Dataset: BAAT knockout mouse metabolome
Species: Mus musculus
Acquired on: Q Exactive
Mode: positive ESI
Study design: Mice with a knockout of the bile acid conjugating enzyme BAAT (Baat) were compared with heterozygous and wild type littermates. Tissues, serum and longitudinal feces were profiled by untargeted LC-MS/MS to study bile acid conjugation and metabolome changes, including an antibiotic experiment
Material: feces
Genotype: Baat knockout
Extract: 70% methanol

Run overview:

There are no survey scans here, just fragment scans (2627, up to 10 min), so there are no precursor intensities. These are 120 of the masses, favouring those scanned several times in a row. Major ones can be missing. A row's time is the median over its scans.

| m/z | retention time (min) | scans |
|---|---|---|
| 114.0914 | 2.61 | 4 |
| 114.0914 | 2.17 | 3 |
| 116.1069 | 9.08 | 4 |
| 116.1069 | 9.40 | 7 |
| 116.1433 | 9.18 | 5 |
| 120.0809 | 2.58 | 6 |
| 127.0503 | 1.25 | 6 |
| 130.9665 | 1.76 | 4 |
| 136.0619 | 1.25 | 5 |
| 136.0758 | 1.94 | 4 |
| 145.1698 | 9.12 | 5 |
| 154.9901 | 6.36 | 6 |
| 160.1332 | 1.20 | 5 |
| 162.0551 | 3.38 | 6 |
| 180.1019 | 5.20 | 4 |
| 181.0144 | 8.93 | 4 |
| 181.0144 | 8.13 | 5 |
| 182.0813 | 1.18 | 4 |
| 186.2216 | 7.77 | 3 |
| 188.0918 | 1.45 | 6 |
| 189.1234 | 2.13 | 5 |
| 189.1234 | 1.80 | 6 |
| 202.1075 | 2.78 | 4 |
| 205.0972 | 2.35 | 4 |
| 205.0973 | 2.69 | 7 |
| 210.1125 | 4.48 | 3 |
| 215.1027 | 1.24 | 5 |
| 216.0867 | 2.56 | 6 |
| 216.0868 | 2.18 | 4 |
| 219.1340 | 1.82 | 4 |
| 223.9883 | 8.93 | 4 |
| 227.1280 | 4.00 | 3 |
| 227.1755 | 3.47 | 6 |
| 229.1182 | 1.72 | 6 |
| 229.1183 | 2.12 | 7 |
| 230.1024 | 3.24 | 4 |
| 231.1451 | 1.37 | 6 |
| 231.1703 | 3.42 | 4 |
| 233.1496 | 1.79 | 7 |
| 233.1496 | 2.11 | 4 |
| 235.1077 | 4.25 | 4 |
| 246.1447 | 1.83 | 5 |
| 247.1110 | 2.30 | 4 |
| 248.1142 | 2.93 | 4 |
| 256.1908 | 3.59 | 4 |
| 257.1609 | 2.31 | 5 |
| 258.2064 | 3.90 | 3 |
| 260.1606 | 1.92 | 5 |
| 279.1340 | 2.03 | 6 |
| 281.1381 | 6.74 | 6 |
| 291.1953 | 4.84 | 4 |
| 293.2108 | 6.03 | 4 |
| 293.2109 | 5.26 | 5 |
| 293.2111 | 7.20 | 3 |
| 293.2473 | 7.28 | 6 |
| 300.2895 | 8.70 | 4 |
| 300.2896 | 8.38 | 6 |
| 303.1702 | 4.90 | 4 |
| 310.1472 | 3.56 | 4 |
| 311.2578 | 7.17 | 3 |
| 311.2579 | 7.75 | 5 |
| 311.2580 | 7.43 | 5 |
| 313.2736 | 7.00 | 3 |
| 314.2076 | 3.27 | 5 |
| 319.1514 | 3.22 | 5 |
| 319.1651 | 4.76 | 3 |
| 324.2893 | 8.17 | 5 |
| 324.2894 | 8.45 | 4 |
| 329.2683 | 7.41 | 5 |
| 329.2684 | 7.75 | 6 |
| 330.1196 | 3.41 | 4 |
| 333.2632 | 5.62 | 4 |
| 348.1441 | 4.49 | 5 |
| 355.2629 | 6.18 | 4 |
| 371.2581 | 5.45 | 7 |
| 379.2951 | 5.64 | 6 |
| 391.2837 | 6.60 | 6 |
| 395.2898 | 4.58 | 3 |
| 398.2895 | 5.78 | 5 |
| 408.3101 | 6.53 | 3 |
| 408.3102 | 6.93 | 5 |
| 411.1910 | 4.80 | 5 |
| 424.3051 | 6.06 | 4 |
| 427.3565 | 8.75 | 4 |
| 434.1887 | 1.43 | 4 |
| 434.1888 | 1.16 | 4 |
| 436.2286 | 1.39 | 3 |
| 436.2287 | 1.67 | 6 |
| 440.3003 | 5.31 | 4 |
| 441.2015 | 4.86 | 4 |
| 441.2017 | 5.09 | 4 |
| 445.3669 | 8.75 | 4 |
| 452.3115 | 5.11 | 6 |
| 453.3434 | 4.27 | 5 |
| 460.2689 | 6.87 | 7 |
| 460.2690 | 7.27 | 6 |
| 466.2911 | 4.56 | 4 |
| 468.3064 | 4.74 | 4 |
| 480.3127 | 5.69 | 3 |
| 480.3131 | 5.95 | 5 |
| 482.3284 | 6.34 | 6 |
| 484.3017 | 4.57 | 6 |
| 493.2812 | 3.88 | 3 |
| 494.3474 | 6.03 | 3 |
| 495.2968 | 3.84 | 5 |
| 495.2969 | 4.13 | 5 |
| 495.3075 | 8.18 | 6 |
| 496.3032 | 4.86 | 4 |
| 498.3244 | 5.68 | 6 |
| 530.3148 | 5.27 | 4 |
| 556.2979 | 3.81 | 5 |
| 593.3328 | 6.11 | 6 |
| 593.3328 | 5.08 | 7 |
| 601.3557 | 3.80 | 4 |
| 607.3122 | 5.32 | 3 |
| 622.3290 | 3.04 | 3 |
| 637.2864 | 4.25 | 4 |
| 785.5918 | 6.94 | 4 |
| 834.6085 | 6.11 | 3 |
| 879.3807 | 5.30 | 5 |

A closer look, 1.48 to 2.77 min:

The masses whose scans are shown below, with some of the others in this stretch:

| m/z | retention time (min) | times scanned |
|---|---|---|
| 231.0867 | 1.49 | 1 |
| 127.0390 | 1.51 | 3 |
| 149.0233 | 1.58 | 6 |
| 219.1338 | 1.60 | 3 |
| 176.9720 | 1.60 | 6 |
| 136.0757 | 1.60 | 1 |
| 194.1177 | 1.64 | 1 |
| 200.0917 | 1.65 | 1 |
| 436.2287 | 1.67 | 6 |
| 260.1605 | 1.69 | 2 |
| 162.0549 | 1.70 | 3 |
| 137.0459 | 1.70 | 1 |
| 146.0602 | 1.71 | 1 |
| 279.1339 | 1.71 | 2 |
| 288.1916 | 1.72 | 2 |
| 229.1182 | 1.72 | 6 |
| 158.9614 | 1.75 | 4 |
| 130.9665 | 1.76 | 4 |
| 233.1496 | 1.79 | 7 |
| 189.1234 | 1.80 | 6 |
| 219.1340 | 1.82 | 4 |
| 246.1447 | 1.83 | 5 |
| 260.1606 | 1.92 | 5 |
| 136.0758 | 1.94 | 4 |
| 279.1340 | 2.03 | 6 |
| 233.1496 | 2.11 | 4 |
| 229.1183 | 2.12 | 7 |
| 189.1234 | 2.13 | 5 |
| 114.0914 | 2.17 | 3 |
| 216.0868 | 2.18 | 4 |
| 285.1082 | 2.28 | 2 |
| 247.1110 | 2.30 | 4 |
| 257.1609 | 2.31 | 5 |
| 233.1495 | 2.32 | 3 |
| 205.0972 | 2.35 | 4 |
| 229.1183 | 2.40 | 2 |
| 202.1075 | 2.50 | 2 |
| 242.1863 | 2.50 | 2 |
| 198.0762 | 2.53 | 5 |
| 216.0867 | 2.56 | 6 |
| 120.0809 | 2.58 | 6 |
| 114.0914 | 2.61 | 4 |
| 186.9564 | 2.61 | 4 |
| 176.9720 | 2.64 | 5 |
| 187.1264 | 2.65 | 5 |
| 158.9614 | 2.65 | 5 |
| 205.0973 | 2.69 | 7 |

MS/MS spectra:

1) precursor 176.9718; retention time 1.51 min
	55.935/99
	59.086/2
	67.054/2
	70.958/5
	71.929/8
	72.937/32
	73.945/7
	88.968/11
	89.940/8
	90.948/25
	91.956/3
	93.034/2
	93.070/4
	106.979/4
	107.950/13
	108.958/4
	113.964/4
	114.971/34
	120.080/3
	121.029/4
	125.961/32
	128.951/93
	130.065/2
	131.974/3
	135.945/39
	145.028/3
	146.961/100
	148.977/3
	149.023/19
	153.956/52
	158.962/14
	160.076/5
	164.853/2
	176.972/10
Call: Likely inorganic or metal-containing ion. Confidence 0.80.

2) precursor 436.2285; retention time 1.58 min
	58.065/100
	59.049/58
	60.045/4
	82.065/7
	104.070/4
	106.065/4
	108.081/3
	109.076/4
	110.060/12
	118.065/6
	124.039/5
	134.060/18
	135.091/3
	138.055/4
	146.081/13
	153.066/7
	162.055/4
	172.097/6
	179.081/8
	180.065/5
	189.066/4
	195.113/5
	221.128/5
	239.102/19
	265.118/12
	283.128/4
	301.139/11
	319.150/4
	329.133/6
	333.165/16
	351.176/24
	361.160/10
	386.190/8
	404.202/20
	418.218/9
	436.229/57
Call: Candidate ion formulas, none certain: C18H34N3O9+ 0.42. Losses from the precursor: CH4O to 404.202. Low-mass fragments fit 172.097 C8H14NO3+, 153.066 C7H9N2O2+, 146.081 C6H12NO3+, 118.065 C8H8N+, 110.060 C6H8NO+, 82.065 C5H8N+, 59.049 C3H7O+, 58.065 C3H8N+.

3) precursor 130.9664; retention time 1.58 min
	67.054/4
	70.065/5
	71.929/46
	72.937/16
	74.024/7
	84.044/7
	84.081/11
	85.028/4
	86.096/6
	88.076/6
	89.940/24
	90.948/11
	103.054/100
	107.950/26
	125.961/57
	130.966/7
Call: Reads as iron adduct ion (FeC2H5NO2+). Confidence 0.97.

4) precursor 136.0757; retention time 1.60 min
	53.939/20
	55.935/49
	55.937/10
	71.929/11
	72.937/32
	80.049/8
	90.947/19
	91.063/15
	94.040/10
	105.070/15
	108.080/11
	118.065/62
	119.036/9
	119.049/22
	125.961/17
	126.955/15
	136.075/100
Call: The ion is C8H10NO+.

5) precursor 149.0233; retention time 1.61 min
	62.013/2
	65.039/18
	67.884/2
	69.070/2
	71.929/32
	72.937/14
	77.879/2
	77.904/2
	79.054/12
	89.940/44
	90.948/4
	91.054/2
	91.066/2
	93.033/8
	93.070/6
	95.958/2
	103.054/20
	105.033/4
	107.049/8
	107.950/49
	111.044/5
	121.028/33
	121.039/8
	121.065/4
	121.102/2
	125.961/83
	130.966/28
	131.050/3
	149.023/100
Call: The ion is C8H5O3+. Possibly formed in the source. Much of the strong signal is not assigned to this ion.

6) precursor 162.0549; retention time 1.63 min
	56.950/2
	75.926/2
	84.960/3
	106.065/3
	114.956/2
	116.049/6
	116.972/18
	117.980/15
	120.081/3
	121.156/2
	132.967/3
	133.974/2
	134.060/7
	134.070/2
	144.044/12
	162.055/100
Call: Likely formula C9H7NO2 ([M+H]+, ion C9H8NO2+).

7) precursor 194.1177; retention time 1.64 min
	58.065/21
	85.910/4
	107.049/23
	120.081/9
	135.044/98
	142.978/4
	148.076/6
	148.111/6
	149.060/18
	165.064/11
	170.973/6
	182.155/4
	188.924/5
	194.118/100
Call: [M]+ of C11H16NO2; best candidate, uncertain: (4-carboxyphenyl)methyl-trimethylazanium, C[N+](C)(C)Cc1ccc(C(=O)O)cc1. Confidence 0.54.
Ranked candidates for C11H16NO2 [M]+: (4-carboxyphenyl)methyl-trimethylazanium, C[N+](C)(C)Cc1ccc(C(=O)O)cc1 54%; (3-carboxyphenyl)methyl-trimethylazanium, C[N+](C)(C)Cc1cccc(C(=O)O)c1 6%; other 40%
Peak assignments: 58.065 C3H8N+; 107.049 C7H7O+ (C4H9NO lost); 120.081 C8H10N+ (C3H6O2 lost); 135.044 C8H7O2+ (C3H9N lost); 148.076 C9H10NO+ (C2H6O lost); 148.111 C10H14N+ (CH2O2 lost); 149.060 C9H9O2+ (C2H7N lost); 194.118 C11H16NO2+ precursor

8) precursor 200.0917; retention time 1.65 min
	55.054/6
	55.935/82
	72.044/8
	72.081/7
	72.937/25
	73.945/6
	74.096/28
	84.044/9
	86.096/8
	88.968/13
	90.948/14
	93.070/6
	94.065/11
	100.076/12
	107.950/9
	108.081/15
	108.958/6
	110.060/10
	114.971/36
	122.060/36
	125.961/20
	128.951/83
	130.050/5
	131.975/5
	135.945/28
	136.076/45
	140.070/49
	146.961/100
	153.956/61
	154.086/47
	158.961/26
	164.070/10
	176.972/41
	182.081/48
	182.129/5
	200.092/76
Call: The ion is C9H14NO4+. A better scan would help confirm this. Much of the strong signal is not assigned to this ion.

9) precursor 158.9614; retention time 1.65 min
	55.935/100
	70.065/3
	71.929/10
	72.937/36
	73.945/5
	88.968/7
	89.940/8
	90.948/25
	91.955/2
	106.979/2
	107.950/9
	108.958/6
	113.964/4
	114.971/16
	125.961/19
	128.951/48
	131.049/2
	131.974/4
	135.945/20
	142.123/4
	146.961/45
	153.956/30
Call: Likely salt cluster ion. Confidence 0.80.

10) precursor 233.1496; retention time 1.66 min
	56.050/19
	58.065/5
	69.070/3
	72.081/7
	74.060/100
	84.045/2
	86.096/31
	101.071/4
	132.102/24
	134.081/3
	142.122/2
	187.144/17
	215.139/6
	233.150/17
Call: Likely formula C10H20N2O4 ([M+H]+, ion C10H21N2O4+). Confidence 0.99. Class: Carboxylic acids and derivatives.
Peak assignments: 56.050 C3H6N+; 58.065 C3H8N+; 72.081 C4H10N+; 74.060 C3H8NO+; 86.096 C5H12N+; 101.071 C4H9N2O+; 132.102 C6H14NO2+; 187.144 C9H19N2O2+ (CH2O2 lost); 215.139 C10H19N2O3+ (H2O lost); 233.150 C10H21N2O4+ precursor

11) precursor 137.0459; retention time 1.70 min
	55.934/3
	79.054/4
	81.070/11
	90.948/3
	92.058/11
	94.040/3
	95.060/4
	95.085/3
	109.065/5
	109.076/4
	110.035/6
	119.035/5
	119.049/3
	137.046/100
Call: The ion is C5H5N4O+.

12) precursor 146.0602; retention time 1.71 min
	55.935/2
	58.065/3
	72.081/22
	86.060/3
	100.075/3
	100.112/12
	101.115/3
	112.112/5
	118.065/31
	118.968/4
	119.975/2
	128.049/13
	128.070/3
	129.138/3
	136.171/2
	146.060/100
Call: The ion is C9H8NO+.

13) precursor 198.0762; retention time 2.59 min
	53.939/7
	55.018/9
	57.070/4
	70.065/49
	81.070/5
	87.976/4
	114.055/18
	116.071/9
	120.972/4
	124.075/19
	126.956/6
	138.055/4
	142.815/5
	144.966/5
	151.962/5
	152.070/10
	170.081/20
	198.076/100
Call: [M+H-H2O]+ of C9H13NO5, probably Succinyl-L-proline, O=C(O)CCC(=O)N1CCCC1C(=O)O. Confidence 0.78. Class: Carboxylic acids and derivatives.
Ranked candidates for C9H13NO5 [M+H-H2O]+: Succinyl-L-proline, O=C(O)CCC(=O)N1CCCC1C(=O)O 78%; other 22%
Peak assignments: 55.018 C3H3O+; 57.070 C4H9+; 70.065 C4H8N+ pyrrolinium (proline/pyrrolidine immonium); 81.070 C6H9+; 114.055 C5H8NO2+ from *N1CCCC1C(=O)O; 116.071 C5H10NO2+ from *N1CCCC1C(=O)O; 124.075 C7H10NO+ (C2H2O3 lost); 138.055 C7H8NO2+ (C2H4O2 lost); 152.070 C8H10NO2+ (CH2O2 lost); 170.081 C8H12NO3+ (CO lost); 198.076 C9H12NO4+ precursor

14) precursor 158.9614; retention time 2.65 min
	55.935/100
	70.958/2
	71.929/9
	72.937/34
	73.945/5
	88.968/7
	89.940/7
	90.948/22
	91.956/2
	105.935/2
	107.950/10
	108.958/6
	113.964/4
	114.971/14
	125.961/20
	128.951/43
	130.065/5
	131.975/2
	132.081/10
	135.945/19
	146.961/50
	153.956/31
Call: Likely salt cluster ion. Confidence 0.80.

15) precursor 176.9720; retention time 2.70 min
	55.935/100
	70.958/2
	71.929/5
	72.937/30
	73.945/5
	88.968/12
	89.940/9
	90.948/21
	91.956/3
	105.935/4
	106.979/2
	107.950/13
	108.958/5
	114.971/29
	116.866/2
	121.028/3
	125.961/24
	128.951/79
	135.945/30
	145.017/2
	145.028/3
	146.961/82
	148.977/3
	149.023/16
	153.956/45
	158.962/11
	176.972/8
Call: Likely inorganic or metal-containing ion. Confidence 0.80.

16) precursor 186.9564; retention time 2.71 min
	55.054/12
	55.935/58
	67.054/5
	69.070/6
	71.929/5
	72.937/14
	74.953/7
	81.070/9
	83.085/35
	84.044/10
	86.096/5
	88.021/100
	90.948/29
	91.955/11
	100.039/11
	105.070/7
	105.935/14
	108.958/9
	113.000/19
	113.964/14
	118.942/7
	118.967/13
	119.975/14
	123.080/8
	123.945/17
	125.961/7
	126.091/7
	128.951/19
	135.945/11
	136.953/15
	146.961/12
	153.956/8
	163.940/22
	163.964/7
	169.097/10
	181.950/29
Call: Likely inorganic or metal-containing ion. Confidence 0.80.

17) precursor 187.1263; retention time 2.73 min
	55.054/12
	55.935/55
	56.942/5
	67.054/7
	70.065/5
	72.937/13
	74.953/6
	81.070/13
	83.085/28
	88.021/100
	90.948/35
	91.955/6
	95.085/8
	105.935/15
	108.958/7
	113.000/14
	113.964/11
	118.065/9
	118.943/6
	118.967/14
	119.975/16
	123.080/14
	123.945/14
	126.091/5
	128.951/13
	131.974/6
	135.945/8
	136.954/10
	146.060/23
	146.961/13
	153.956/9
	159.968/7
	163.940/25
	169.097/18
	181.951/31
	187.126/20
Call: The ion is C9H19N2S+. A better scan would help confirm this. Much of the strong signal is not assigned to this ion.

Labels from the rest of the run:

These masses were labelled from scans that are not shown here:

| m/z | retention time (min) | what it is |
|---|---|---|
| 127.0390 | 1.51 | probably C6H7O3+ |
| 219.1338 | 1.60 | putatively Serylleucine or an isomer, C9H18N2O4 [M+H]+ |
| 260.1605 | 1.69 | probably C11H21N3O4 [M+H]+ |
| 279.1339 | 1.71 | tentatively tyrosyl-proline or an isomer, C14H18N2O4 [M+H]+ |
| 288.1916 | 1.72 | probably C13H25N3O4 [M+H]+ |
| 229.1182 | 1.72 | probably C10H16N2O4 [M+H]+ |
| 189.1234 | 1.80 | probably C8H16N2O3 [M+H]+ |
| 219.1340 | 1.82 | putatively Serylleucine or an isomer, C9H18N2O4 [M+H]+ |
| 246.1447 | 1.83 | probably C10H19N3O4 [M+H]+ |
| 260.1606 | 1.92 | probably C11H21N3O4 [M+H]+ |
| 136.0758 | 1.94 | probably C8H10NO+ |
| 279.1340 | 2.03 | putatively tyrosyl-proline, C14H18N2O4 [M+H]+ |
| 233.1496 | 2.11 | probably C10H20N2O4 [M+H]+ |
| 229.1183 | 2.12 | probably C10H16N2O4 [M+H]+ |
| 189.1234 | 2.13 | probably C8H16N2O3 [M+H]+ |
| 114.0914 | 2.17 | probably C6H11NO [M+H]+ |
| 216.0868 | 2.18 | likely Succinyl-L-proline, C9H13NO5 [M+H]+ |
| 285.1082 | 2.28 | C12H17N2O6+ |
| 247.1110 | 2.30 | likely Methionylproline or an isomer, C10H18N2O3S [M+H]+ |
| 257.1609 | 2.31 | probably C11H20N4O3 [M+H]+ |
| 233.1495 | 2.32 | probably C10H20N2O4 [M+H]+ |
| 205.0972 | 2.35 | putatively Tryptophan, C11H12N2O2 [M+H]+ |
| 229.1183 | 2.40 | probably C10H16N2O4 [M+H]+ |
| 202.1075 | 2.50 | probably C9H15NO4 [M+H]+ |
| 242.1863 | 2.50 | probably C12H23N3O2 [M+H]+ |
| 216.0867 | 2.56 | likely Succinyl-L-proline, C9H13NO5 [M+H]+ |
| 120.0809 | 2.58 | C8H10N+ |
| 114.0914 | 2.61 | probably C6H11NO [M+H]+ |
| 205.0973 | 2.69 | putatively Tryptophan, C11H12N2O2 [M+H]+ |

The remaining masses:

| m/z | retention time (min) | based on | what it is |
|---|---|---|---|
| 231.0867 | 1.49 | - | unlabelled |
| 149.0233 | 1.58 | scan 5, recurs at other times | probably C8H5O3+ (the spectrum may be mixed) (perhaps background, or a peak's tail) |
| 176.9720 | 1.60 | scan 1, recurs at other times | probably an inorganic or metal-containing ion (perhaps background, or a peak's tail) |
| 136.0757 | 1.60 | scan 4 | probably C8H10NO+ |
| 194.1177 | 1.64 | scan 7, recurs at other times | tentatively (4-carboxyphenyl)methyl-trimethylazanium, C11H16NO2 [M]+, usually a lab contaminant (perhaps background, or a peak's tail) |
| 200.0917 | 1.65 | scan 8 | probably C9H14NO4+ (the spectrum may be mixed) |
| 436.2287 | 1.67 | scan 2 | unlabelled |
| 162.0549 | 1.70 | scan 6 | probably C9H7NO2 [M+H]+ |
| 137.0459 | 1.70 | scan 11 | probably C5H5N4O+ |
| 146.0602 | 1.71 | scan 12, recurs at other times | probably C9H8NO+ (perhaps background, or a peak's tail) |
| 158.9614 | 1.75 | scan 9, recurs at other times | probably a salt cluster ion (perhaps background, or a peak's tail) |
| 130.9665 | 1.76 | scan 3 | probably an iron adduct ion |
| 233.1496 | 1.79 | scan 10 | probably C10H20N2O4 [M+H]+ |
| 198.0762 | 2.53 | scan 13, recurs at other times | likely Succinyl-L-proline, C9H13NO5 [M+H-H2O]+ (perhaps background, or a peak's tail) |
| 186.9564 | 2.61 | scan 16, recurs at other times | probably an inorganic or metal-containing ion (perhaps background, or a peak's tail) |
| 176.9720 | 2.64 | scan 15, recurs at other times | probably an inorganic or metal-containing ion (perhaps background, or a peak's tail) |
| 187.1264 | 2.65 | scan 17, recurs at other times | probably C9H19N2S+ (the spectrum may be mixed) (perhaps background, or a peak's tail) |
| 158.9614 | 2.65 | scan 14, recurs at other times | probably a salt cluster ion (perhaps background, or a peak's tail) |